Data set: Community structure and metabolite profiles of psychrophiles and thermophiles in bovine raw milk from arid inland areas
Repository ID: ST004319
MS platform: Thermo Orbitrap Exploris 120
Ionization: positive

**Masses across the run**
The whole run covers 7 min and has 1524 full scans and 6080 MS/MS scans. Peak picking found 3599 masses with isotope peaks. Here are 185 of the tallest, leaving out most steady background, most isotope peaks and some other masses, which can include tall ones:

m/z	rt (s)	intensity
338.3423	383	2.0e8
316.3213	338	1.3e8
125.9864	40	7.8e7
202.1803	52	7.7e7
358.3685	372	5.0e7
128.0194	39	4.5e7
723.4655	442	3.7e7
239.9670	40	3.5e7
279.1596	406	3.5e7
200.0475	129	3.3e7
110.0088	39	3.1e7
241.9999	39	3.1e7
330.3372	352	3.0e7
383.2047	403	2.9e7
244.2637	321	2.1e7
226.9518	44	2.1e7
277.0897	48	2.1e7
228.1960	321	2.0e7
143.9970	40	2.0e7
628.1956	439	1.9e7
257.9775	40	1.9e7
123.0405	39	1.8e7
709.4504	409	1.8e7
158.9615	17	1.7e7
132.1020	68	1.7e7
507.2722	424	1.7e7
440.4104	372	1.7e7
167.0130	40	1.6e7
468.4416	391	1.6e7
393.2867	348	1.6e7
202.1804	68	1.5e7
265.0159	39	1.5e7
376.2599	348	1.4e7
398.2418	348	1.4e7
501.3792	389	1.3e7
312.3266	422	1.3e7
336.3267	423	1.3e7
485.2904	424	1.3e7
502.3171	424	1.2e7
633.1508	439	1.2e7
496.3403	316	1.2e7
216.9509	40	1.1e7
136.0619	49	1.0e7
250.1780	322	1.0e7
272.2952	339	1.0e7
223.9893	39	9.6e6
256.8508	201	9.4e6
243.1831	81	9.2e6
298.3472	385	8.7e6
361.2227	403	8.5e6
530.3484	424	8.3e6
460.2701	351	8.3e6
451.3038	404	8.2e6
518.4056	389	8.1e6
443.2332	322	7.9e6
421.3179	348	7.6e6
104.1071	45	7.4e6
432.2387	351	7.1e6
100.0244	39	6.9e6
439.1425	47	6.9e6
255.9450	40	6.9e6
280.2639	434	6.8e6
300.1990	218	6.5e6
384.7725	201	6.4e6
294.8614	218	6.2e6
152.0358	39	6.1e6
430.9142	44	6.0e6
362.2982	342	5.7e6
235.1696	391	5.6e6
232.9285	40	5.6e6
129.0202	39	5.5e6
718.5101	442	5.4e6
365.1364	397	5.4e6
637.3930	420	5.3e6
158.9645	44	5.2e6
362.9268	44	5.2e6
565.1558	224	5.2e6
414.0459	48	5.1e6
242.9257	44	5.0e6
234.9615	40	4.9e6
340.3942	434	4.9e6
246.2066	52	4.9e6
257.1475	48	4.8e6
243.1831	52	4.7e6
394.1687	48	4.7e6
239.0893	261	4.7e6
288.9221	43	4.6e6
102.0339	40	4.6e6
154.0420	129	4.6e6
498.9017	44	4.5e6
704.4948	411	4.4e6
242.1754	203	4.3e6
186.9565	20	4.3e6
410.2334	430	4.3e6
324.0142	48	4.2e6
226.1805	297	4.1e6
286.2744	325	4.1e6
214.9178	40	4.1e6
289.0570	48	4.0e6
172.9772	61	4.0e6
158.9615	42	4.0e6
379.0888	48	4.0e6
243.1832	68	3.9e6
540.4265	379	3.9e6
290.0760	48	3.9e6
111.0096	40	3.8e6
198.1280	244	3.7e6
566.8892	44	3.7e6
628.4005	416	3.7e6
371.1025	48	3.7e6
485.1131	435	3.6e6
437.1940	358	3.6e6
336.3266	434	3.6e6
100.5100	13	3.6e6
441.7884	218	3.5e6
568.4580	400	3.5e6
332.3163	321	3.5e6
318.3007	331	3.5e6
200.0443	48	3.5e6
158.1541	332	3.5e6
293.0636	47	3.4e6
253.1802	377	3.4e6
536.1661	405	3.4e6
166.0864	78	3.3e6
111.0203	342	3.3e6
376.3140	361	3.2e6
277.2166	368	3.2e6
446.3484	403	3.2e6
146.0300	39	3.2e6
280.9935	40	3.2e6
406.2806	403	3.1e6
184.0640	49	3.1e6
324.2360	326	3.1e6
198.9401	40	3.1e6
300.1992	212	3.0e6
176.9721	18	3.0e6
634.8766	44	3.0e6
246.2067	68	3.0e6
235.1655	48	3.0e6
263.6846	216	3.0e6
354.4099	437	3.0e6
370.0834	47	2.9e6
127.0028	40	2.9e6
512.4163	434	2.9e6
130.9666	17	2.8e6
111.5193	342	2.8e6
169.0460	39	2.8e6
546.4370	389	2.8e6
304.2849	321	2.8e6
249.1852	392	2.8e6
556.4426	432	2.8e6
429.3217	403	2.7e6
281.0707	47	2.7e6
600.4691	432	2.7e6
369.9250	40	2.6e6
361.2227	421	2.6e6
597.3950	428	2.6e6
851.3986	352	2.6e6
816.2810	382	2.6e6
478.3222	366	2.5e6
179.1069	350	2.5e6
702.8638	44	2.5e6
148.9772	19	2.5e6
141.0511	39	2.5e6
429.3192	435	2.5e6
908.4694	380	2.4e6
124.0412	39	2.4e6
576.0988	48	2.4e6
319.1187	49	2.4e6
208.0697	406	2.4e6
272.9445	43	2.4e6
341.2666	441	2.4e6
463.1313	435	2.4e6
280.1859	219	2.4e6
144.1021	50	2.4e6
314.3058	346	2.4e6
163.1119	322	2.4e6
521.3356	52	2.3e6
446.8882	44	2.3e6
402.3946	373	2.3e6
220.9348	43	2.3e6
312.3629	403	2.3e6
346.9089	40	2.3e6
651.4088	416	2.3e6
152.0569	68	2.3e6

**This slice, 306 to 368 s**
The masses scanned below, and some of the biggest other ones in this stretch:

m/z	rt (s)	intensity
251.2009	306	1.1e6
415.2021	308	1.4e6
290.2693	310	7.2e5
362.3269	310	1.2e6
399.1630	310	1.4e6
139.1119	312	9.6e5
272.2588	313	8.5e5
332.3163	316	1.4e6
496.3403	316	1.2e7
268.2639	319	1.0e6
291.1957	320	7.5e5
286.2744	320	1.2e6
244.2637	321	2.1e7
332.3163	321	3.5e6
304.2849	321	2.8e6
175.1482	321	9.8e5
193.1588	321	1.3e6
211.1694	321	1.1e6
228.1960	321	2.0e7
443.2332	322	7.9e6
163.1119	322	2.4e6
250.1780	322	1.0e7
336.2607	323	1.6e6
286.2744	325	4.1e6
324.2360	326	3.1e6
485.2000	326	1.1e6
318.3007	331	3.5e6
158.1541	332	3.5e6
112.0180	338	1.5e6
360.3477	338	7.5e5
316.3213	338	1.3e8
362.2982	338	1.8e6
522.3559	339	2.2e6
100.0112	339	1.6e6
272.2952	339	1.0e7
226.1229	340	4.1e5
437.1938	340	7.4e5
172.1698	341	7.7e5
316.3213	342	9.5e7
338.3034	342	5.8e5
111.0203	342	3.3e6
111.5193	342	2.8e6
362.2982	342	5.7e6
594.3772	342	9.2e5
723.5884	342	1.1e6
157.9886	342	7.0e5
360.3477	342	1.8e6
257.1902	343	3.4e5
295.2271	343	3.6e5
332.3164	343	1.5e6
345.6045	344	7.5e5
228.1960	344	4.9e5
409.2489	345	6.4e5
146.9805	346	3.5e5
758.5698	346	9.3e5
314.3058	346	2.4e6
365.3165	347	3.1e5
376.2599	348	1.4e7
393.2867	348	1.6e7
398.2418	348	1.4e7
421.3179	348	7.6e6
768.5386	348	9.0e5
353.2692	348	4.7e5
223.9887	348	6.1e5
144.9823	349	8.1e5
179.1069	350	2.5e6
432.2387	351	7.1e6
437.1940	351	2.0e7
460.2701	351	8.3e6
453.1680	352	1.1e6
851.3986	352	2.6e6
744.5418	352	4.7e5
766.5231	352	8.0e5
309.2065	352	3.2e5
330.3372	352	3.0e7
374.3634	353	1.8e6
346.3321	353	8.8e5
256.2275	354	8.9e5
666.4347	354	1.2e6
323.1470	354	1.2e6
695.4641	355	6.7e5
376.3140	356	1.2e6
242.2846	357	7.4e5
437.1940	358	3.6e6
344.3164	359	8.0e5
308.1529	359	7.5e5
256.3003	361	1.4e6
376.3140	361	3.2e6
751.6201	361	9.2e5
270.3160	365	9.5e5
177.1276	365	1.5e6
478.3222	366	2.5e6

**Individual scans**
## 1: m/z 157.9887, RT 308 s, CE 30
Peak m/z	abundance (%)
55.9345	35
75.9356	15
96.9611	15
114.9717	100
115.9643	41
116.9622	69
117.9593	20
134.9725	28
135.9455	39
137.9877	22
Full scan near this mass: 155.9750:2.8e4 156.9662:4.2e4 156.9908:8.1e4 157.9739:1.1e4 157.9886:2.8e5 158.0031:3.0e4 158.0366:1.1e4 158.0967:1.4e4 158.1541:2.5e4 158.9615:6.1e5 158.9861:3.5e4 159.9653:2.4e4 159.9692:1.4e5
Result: Reads as inorganic or metal-containing ion. Estimated probability 0.80.

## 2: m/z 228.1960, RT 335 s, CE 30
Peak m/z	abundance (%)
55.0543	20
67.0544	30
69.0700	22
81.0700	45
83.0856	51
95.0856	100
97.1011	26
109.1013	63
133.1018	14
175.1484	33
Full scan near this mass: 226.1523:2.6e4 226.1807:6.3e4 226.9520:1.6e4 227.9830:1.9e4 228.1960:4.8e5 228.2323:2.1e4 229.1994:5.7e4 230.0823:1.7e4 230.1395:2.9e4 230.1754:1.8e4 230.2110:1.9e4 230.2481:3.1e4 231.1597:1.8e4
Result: Composition C13H26NO2+; not identified further. Estimated probability 1.00.
Peak assignments:
- 55.0543 = C4H7+
- 67.0544 = C5H7+
- 69.0700 = C5H9+
- 81.0700 = C6H9+
- 83.0856 = C6H11+
- 95.0856 = C7H11+
- 97.1011 = C7H13+
- 109.1013 = C8H13+
- 133.1018 = C10H13+
- 175.1484 = C13H19+

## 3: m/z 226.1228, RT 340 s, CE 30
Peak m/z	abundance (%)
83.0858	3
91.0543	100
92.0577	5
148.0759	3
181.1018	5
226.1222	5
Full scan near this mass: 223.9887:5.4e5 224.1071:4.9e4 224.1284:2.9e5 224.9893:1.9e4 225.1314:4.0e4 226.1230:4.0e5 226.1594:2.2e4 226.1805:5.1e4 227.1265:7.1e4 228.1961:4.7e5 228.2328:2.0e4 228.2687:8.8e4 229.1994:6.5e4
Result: Composition C15H16NO+; not identified further. Estimated probability 1.00.
Peak assignments:
- 91.0543 = C7H7+
- 181.1018 = C14H13+
- 226.1222 = C15H16NO+ precursor

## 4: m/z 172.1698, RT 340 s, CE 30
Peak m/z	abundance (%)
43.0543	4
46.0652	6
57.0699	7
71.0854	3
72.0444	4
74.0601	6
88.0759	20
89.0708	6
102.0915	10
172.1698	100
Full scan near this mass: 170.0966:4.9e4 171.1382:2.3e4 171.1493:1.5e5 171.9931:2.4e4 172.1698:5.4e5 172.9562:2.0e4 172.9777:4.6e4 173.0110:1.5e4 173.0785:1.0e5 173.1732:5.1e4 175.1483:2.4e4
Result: Ion C10H22NO+, likely [M+H]+ of C10H21NO; structure open. Estimated probability 0.99.
Ranked candidates for C10H21NO [M+H]+:
- Decanamide, CCCCCCCCCC(N)=O (0.35)
- not listed (0.65)
Peak assignments:
- 43.0543 = C3H7+
- 46.0652 = C2H8N+
- 57.0699 = C4H9+
- 71.0854 = C5H11+
- 72.0444 = C3H6NO+
- 74.0601 = C3H8NO+
- 88.0759 = C4H10NO+
- 102.0915 = C5H12NO+
- 172.1698 = C10H22NO+ precursor

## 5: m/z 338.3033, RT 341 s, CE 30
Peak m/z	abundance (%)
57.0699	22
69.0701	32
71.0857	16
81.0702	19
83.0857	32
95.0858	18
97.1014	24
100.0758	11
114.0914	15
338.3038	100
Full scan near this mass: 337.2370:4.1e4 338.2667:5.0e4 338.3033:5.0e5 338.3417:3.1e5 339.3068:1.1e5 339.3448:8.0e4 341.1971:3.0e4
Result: Composition C19H41NNaO2+; not identified further. This ion alone may not settle the call. Estimated probability 0.98.
Peak assignments:
- 57.0699 = C4H9+
- 69.0701 = C5H9+
- 71.0857 = C5H11+
- 81.0702 = C6H9+
- 83.0857 = C6H11+
- 95.0858 = C7H11+
- 97.1014 = C7H13+
- 100.0758 = C5H10NO+
- 114.0914 = C6H12NO+
- 338.3038 = C19H41NNaO2+ precursor

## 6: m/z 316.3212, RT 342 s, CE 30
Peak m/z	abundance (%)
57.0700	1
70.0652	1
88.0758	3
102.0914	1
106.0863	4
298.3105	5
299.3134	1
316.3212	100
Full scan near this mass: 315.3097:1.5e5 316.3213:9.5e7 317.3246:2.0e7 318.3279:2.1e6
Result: Composition C19H42NO2+; not identified further. Estimated probability 1.00.
Peak assignments:
- 57.0700 = C4H9+
- 298.3105 = C19H40NO+
- 316.3212 = C19H42NO2+ precursor

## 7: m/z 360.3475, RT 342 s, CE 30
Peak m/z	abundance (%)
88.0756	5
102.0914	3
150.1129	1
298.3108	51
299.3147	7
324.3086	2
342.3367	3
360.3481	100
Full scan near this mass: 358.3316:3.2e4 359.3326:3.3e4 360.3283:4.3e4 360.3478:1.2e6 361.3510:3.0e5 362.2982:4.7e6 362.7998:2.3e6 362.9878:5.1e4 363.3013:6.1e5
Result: Ion C21H46NO3+, likely [M+H]+ of C21H45NO3; structure open. Estimated probability 0.88.
Ranked candidates for C21H45NO3 [M+H]+:
- CCCCCCCCCCCCCCCN(CCO)CCOCCO (in silico) (0.21)
- not listed (0.79)
Peak assignments:
- 88.0756 = C4H10NO+
- 102.0914 = C5H12NO+
- 298.3108 = C19H40NO+
- 342.3367 = C21H44NO2+
- 360.3481 = C21H46NO3+ precursor

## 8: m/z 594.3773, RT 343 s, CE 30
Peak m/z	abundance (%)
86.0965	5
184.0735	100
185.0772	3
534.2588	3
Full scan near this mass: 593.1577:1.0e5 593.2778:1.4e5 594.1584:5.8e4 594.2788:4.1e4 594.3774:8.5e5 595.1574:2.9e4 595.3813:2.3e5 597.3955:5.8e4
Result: A weak lead: PC 21:1;O, C29H56NO9P, [M+H]+. Estimated probability 0.54.
Peak assignments:
- 86.0965 = C5H12N+
- 184.0735 = C5H15NO4P+

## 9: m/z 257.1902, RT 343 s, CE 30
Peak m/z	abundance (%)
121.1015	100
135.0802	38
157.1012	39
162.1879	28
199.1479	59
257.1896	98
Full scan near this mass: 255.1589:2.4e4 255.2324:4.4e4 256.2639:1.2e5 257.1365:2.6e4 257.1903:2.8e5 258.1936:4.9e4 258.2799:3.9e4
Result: Composition C18H25O+; not identified further. Estimated probability 0.97.
Peak assignments:
- 121.1015 = C9H13+
- 135.0802 = C9H11O+
- 157.1012 = C12H13+
- 199.1479 = C15H19+
- 257.1896 = C18H25O+ precursor

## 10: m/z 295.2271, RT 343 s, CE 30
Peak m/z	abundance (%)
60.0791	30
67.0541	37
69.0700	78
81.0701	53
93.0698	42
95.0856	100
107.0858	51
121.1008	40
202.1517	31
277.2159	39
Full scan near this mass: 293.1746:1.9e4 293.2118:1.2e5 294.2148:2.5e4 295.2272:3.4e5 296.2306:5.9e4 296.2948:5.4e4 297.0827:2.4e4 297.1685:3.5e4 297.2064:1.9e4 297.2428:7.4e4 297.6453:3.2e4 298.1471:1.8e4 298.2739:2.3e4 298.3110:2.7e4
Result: Ion C18H31O3+, likely [M+H]+ of C18H30O3; structure open. Estimated probability 0.83.
Peak assignments:
- 67.0541 = C5H7+
- 69.0700 = C5H9+
- 81.0701 = C6H9+
- 93.0698 = C7H9+
- 95.0856 = C7H11+
- 107.0858 = C8H11+
- 121.1008 = C9H13+
- 277.2159 = C18H29O2+

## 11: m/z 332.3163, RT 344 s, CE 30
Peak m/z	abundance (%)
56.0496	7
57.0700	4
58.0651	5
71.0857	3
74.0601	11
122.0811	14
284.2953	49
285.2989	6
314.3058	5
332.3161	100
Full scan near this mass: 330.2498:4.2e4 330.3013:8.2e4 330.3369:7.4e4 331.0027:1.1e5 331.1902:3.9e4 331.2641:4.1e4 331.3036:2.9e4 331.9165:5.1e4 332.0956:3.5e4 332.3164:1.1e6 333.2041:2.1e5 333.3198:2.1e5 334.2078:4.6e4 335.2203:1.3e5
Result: Composition C19H42NO3+; not identified further. Estimated probability 0.97.
Ranked candidates for C19H42NO3 [M]+:
- CCCCCCCCCCCCCCC[N+](O)(CCO)CCO (in silico) (0.14)
- not listed (0.86)
Peak assignments:
- 56.0496 = C3H6N+
- 57.0700 = C4H9+
- 58.0651 = C3H8N+
- 71.0857 = C5H11+
- 74.0601 = C3H8NO+
- 122.0811 = C4H12NO3+
- 284.2953 = C18H38NO+
- 314.3058 = C19H40NO2+
- 332.3161 = C19H42NO3+ precursor

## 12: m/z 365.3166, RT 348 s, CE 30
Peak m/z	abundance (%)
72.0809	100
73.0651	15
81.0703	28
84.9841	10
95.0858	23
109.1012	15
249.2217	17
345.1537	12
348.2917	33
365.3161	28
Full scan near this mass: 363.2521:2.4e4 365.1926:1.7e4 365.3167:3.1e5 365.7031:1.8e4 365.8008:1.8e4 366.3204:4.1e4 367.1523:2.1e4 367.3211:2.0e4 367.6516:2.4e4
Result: A weak lead: FA 18:3;O amide of putrescine, C22H40N2O2, [M+H]+. Estimated probability 0.55.
Peak assignments:
- 72.0809 = C4H10N+
- 73.0651 = C4H9O+
- 81.0703 = C6H9+
- 95.0858 = C7H11+
- 109.1012 = C8H13+
- 249.2217 = C17H29O+
- 365.3161 = C22H41N2O2+ precursor

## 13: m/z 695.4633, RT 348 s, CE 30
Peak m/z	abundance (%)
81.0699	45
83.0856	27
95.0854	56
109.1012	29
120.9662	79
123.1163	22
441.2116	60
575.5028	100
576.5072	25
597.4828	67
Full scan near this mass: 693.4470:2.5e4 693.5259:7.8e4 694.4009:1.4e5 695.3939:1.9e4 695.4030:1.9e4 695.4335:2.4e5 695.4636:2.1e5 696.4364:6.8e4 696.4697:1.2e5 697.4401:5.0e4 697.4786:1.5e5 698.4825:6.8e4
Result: Ion C37H69NaO8P+, likely [M+Na]+ of C37H69O8P; structure open. Estimated probability 0.91. Likely class: Glycerophospholipids. The spectrum may be mixed.
Peak assignments:
- 81.0699 = C6H9+
- 83.0856 = C6H11+
- 95.0854 = C7H11+
- 109.1012 = C8H13+
- 123.1163 = C9H15+
- 575.5028 = C35H68NaO4+

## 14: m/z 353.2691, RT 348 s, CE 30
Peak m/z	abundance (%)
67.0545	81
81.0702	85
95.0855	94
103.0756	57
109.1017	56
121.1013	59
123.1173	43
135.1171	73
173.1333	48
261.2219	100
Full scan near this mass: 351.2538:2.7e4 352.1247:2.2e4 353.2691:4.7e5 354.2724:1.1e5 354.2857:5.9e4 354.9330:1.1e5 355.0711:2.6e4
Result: A weak lead: MG 18:3, C21H36O4, [M+H]+. Estimated probability 0.55.
Peak assignments:
- 67.0545 = C5H7+
- 81.0702 = C6H9+
- 95.0855 = C7H11+
- 103.0756 = C5H11O2+
- 109.1017 = C8H13+
- 121.1013 = C9H13+
- 123.1173 = C9H15+
- 135.1171 = C10H15+
- 173.1333 = C13H17+
- 261.2219 = C18H29O+

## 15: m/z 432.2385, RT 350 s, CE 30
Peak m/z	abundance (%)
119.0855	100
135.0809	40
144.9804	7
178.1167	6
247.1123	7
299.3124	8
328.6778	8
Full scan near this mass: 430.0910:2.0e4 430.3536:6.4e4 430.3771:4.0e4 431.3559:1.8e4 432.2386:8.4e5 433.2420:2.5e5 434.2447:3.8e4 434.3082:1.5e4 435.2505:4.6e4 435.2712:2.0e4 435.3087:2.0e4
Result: Ion formula probably C24H34NO6+. Estimated probability 0.77.
Peak assignments:
- 119.0855 = C9H11+
- 135.0809 = C9H11O+

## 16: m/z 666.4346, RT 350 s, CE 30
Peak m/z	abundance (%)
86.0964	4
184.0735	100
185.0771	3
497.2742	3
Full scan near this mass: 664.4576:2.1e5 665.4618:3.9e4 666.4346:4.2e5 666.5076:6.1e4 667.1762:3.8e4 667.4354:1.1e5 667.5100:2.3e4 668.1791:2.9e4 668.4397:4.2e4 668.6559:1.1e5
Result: Probably PC 25:1;O2, C33H64NO10P, as [M+H]+. Estimated probability 0.82.
Peak assignments:
- 184.0735 = C5H15NO4P+

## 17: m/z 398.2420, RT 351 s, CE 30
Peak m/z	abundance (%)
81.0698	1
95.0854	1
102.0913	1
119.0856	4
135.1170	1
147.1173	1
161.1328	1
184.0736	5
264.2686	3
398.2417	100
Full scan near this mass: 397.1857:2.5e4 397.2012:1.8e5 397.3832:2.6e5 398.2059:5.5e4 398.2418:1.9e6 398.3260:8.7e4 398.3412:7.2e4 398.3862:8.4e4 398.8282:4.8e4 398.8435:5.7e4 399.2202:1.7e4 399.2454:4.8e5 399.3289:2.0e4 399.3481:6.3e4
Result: Small ions: 161.1328 C12H17+, 147.1173 C11H15+, 135.1170 C10H15+, 119.0856 C9H11+, 102.0913 C5H12NO+, 95.0854 C7H11+, 81.0698 C6H9+.

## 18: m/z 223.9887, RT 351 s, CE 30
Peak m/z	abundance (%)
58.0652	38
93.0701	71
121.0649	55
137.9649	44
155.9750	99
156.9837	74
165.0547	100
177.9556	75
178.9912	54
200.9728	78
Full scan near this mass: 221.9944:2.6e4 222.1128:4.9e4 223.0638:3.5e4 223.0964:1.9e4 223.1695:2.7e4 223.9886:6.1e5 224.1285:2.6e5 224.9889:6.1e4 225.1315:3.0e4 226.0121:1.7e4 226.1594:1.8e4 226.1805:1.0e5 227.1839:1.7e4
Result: No confident match or formula.

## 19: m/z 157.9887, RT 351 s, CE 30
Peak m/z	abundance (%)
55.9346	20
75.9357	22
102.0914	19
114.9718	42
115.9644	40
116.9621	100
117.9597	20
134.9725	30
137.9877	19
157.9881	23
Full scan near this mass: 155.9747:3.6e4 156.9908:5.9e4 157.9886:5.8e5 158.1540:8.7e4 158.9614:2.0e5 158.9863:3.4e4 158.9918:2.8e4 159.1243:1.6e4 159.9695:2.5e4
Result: Reads as inorganic or metal-containing ion. Estimated probability 0.80.

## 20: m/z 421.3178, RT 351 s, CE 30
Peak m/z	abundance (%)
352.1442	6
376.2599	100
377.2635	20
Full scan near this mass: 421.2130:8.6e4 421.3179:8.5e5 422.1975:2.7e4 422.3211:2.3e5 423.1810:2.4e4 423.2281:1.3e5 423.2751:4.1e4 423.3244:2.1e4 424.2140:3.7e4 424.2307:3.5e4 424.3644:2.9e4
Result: Losses from the precursor: C2H7N to 376.2599. Ranked ion formulas (unconfirmed): C23H41N4O3+ 0.40.

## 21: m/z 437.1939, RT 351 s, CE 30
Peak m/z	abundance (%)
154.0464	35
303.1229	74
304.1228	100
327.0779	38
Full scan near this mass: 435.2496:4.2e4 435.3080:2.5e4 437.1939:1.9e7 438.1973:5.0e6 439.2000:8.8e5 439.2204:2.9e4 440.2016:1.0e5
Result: Comes out with scan 15, and the two masses fit one molecule, C24H30O6, as [M+NH4]+ there and [M+Na]+ here. The ion is then C24H30NaO6+.
Peak assignments:
- 303.1229 = C17H19O5+

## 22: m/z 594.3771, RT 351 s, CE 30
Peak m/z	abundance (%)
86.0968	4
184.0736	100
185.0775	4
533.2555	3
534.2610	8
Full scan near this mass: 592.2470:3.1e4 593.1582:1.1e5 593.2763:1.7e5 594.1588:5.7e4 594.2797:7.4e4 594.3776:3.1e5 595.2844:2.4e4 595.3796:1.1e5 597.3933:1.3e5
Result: A weak lead: PC 21:1;O, C29H56NO9P, [M+H]+. Estimated probability 0.53.
Peak assignments:
- 86.0968 = C5H12N+
- 184.0736 = C5H15NO4P+

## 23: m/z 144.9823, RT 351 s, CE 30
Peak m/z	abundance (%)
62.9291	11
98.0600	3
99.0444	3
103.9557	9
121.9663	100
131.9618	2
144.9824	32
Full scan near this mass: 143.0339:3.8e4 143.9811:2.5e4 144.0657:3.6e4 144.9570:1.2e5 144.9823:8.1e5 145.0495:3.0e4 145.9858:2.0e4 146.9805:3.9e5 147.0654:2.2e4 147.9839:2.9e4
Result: Reads as inorganic or metal-containing ion. Estimated probability 0.80.

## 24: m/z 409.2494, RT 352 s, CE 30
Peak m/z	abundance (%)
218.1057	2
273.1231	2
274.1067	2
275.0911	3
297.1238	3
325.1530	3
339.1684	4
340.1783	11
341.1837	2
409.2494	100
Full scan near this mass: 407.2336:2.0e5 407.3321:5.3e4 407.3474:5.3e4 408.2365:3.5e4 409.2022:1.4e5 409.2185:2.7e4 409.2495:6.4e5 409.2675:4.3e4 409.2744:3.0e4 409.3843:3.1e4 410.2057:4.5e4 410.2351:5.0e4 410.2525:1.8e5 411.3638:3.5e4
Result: No annotation.

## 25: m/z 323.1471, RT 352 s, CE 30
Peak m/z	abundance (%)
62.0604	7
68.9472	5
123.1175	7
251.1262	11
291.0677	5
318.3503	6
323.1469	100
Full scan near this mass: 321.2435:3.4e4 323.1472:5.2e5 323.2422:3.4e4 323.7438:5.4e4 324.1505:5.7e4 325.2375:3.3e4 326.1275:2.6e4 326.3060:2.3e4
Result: Ion formula probably C15H24NaO6+.

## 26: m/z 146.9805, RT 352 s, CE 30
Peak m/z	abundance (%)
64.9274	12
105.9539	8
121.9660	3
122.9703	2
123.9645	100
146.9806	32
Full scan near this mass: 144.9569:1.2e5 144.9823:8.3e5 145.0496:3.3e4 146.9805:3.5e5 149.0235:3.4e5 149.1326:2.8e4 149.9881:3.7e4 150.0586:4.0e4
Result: Reads as magnesium adduct ion (MgC2H4N2O2Cl+). Estimated probability 0.69.

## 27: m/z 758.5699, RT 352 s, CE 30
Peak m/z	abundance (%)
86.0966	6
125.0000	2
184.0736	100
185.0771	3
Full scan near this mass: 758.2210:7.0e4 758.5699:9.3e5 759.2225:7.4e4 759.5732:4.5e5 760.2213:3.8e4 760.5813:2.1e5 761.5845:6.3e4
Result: A weak lead: PC 34:2, C42H80NO8P, [M+H]+. Estimated probability 0.54.
Peak assignments:
- 86.0966 = C5H12N+
- 184.0736 = C5H15NO4P+

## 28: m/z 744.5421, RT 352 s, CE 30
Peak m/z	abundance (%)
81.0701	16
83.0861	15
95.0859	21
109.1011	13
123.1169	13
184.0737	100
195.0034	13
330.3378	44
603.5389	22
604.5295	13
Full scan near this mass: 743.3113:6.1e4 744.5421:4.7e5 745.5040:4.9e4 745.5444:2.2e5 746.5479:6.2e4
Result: Ranked ion formulas (unconfirmed): C44H74NO8+ 0.89. Top candidate: [M+H]+ of C44H73NO8. If C44H74NO8+: fragment formulas: 604.5295 C38H70NO4+, 330.3378 C20H44NO2+, 123.1169 C9H15+, 109.1011 C8H13+, 95.0859 C7H11+, 83.0861 C6H11+, 81.0701 C6H9+.

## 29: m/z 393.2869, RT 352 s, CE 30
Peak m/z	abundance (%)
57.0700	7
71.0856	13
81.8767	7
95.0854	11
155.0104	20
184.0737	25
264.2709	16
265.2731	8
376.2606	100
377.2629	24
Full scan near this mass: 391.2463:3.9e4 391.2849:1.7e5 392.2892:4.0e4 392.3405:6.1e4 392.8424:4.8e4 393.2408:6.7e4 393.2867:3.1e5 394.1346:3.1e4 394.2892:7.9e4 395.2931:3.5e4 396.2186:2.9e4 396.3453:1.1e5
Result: Tentatively CC(C)(C)C(=O)Nc1cc(NC(=O)C(C)(C)C)cc(NC(=O)C(C)(C)C)c1 (C21H33N3O3, [M+NH4]+). This ion alone may not settle the call. Estimated probability 0.67.
Peak assignments:
- 57.0700 = C4H9+
- 71.0856 = C5H11+
- 95.0854 = C7H11+
- 376.2606 = C21H34N3O3+

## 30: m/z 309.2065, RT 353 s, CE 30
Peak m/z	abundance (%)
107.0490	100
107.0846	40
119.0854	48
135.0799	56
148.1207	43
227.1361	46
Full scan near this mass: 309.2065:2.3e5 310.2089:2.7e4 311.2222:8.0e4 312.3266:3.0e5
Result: Ion formula probably C18H29O4+. Estimated probability 0.51.
Peak assignments:
- 107.0490 = C7H7O+
- 119.0854 = C9H11+
- 135.0799 = C9H11O+

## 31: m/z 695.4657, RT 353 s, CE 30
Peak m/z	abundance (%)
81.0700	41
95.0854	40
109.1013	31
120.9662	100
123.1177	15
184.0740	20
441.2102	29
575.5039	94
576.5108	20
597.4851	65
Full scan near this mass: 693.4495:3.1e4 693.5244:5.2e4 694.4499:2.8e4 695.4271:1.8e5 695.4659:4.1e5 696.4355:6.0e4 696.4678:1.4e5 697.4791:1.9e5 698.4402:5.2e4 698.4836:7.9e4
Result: Composition C37H69NaO8P+; not identified further. Estimated probability 0.97.
Peak assignments:
- 81.0700 = C6H9+
- 95.0854 = C7H11+
- 109.1013 = C8H13+
- 123.1177 = C9H15+
- 597.4851 = C37H66NaO4+

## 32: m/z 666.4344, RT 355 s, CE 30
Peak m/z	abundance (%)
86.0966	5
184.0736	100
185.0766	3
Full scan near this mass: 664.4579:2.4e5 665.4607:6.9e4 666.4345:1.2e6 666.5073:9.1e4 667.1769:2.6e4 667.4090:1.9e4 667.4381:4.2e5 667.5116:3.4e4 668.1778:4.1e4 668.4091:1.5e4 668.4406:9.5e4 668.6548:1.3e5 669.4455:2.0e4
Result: Probably PC 25:1;O2, C33H64NO10P, as [M+H]+. Estimated probability 0.82.
Peak assignments:
- 86.0966 = C5H12N+
- 184.0736 = C5H15NO4P+

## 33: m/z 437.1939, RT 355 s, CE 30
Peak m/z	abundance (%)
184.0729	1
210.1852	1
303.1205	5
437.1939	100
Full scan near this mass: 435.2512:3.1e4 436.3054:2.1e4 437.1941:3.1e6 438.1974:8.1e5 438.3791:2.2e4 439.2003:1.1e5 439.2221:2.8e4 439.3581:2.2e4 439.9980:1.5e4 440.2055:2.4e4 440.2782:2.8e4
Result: Appears at about the same time as scan 15, and together they fit one molecule, C24H30O6, as [M+NH4]+ there and [M+Na]+ here. So this ion is probably C24H30NaO6+.
Peak assignments:
- 303.1205 = C15H20NaO5+
- 437.1939 = C24H30NaO6+ precursor

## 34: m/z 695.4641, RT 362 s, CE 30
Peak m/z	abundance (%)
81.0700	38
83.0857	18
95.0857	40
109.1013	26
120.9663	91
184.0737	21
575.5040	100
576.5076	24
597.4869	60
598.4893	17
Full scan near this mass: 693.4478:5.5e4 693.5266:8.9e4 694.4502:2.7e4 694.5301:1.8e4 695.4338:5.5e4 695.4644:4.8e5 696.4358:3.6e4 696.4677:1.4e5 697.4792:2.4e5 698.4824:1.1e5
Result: Composition C37H69NaO8P+; not identified further.

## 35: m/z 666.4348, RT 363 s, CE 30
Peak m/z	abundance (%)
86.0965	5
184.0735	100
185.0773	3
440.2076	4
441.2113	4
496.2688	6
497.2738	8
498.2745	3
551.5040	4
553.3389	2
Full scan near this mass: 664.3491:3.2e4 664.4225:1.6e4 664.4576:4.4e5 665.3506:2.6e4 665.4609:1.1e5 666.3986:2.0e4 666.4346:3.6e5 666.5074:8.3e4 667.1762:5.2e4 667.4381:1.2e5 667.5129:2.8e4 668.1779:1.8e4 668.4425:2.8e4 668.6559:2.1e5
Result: A weak lead: PC 25:1;O2, C33H64NO10P, [M+H]+. Estimated probability 0.80.
Peak assignments:
- 86.0965 = C5H12N+
- 184.0735 = C5H15NO4P+
- 496.2688 = C22H43NO9P+

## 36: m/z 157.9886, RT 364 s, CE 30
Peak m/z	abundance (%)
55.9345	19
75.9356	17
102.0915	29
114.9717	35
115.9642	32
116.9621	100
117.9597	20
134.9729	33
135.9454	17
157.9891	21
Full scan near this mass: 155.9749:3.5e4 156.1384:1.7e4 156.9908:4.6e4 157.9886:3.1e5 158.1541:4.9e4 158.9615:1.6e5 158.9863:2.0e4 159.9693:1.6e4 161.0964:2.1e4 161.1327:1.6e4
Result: Reads as inorganic or metal-containing ion. Estimated probability 0.80.

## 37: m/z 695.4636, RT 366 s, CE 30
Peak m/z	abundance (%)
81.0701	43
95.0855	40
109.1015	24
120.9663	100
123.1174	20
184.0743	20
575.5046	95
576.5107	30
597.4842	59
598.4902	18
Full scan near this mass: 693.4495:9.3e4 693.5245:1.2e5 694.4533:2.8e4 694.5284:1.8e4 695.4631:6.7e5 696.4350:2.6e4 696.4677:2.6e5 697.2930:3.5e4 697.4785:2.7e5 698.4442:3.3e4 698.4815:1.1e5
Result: Composition C37H69NaO8P+; not identified further.

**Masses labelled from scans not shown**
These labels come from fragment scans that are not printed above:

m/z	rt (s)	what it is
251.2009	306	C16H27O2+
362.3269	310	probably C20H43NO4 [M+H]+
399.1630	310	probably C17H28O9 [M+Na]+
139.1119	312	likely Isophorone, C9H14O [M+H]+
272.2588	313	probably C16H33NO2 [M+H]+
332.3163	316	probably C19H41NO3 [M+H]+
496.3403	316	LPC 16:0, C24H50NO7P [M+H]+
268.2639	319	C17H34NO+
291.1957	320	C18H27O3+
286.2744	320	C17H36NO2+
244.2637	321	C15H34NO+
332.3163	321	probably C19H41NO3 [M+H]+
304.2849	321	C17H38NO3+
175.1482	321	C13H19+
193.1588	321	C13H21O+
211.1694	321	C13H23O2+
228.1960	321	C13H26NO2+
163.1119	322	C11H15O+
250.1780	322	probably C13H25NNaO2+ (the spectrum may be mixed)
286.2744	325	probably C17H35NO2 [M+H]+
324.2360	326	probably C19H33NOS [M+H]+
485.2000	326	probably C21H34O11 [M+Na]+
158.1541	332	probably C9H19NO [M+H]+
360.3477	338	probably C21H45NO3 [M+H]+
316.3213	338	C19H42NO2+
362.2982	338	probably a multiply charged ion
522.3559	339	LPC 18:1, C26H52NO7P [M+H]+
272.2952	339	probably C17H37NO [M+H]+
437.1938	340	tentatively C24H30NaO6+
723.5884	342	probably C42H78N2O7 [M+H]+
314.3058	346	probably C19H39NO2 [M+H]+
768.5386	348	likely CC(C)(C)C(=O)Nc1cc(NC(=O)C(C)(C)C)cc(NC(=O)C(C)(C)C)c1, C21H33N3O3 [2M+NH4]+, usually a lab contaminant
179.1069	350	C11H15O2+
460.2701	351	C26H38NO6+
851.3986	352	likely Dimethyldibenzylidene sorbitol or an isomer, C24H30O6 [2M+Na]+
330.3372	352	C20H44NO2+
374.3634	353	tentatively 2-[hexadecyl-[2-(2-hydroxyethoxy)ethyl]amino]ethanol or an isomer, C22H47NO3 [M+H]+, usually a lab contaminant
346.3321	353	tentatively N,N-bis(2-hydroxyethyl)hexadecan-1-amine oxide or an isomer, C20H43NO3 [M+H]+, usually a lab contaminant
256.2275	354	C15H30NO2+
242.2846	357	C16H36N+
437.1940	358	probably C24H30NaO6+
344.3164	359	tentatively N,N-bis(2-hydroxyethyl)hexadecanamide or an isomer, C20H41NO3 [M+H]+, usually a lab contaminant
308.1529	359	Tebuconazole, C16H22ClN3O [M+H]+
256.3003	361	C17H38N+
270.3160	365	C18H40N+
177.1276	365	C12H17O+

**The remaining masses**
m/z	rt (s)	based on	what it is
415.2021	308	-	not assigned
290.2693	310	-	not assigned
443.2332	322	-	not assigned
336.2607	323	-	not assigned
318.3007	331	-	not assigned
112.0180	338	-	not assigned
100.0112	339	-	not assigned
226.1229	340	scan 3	C15H16NO+
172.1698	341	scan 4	probably C10H21NO [M+H]+
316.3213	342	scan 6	C19H42NO2+
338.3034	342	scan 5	probably C19H41NNaO2+
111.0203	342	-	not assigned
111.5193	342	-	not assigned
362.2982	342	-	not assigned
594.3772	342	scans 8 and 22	tentatively PC 21:1;O, C29H56NO9P [M+H]+
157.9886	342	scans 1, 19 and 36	probably an inorganic or metal-containing ion
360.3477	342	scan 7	probably C21H45NO3 [M+H]+
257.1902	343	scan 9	C18H25O+
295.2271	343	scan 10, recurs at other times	probably C18H30O3 [M+H]+ (perhaps background, or a peak's tail)
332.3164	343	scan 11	C19H42NO3+
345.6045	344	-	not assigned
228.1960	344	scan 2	C13H26NO2+
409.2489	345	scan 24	not assigned
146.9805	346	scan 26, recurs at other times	probably a magnesium adduct ion (perhaps background, or a peak's tail)
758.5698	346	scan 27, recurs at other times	tentatively PC 34:2, C42H80NO8P [M+H]+ (perhaps background, or a peak's tail)
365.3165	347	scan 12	tentatively FA 18:3;O amide of putrescine, C22H40N2O2 [M+H]+
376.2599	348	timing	probably [M+H]+ of the molecule that gives 768.5386 (C21H33N3O3), usually a lab contaminant
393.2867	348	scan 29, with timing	probably [M+NH4]+ of the molecule that gives 768.5386 (C21H33N3O3), usually a lab contaminant
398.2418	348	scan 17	not assigned
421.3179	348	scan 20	not assigned
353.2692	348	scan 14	tentatively MG 18:3, C21H36O4 [M+H]+
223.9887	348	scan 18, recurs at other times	not assigned (perhaps background, or a peak's tail)
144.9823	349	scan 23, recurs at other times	probably an inorganic or metal-containing ion (perhaps background, or a peak's tail)
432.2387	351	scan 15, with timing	probably [M+NH4]+ of the molecule that gives 851.3986 (likely Dimethyldibenzylidene sorbitol or an isomer)
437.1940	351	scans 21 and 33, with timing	probably [M+Na]+ of the molecule that gives 851.3986 (likely Dimethyldibenzylidene sorbitol or an isomer)
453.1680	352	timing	probably [M+K]+ of the molecule that gives 851.3986 (likely Dimethyldibenzylidene sorbitol or an isomer)
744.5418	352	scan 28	not assigned
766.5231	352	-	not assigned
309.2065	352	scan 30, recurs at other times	tentatively C18H29O4+ (perhaps background, or a peak's tail)
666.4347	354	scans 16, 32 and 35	likely PC 25:1;O2, C33H64NO10P [M+H]+
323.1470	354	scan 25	tentatively C15H24NaO6+
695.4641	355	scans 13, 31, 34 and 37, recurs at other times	probably C37H69O8P [M+Na]+ (the spectrum may be mixed) (perhaps background, or a peak's tail)
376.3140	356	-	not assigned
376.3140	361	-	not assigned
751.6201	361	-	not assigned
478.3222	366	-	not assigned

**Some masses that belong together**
- At 348 s, 3 masses probably come from one molecule, likely CC(C)(C)C(=O)Nc1cc(NC(=O)C(C)(C)C)cc(NC(=O)C(C)(C)C)c1 (C21H33N3O3), usually a lab contaminant: 768.5386 [2M+NH4]+, 376.2599 [M+H]+ and 393.2867 [M+NH4]+.
- At 352 s, 4 masses probably come from one molecule, likely Dimethyldibenzylidene sorbitol or an isomer (C24H30O6): 851.3986 [2M+Na]+, 437.1940 [M+Na]+, 432.2387 [M+NH4]+ and 453.1680 [M+K]+.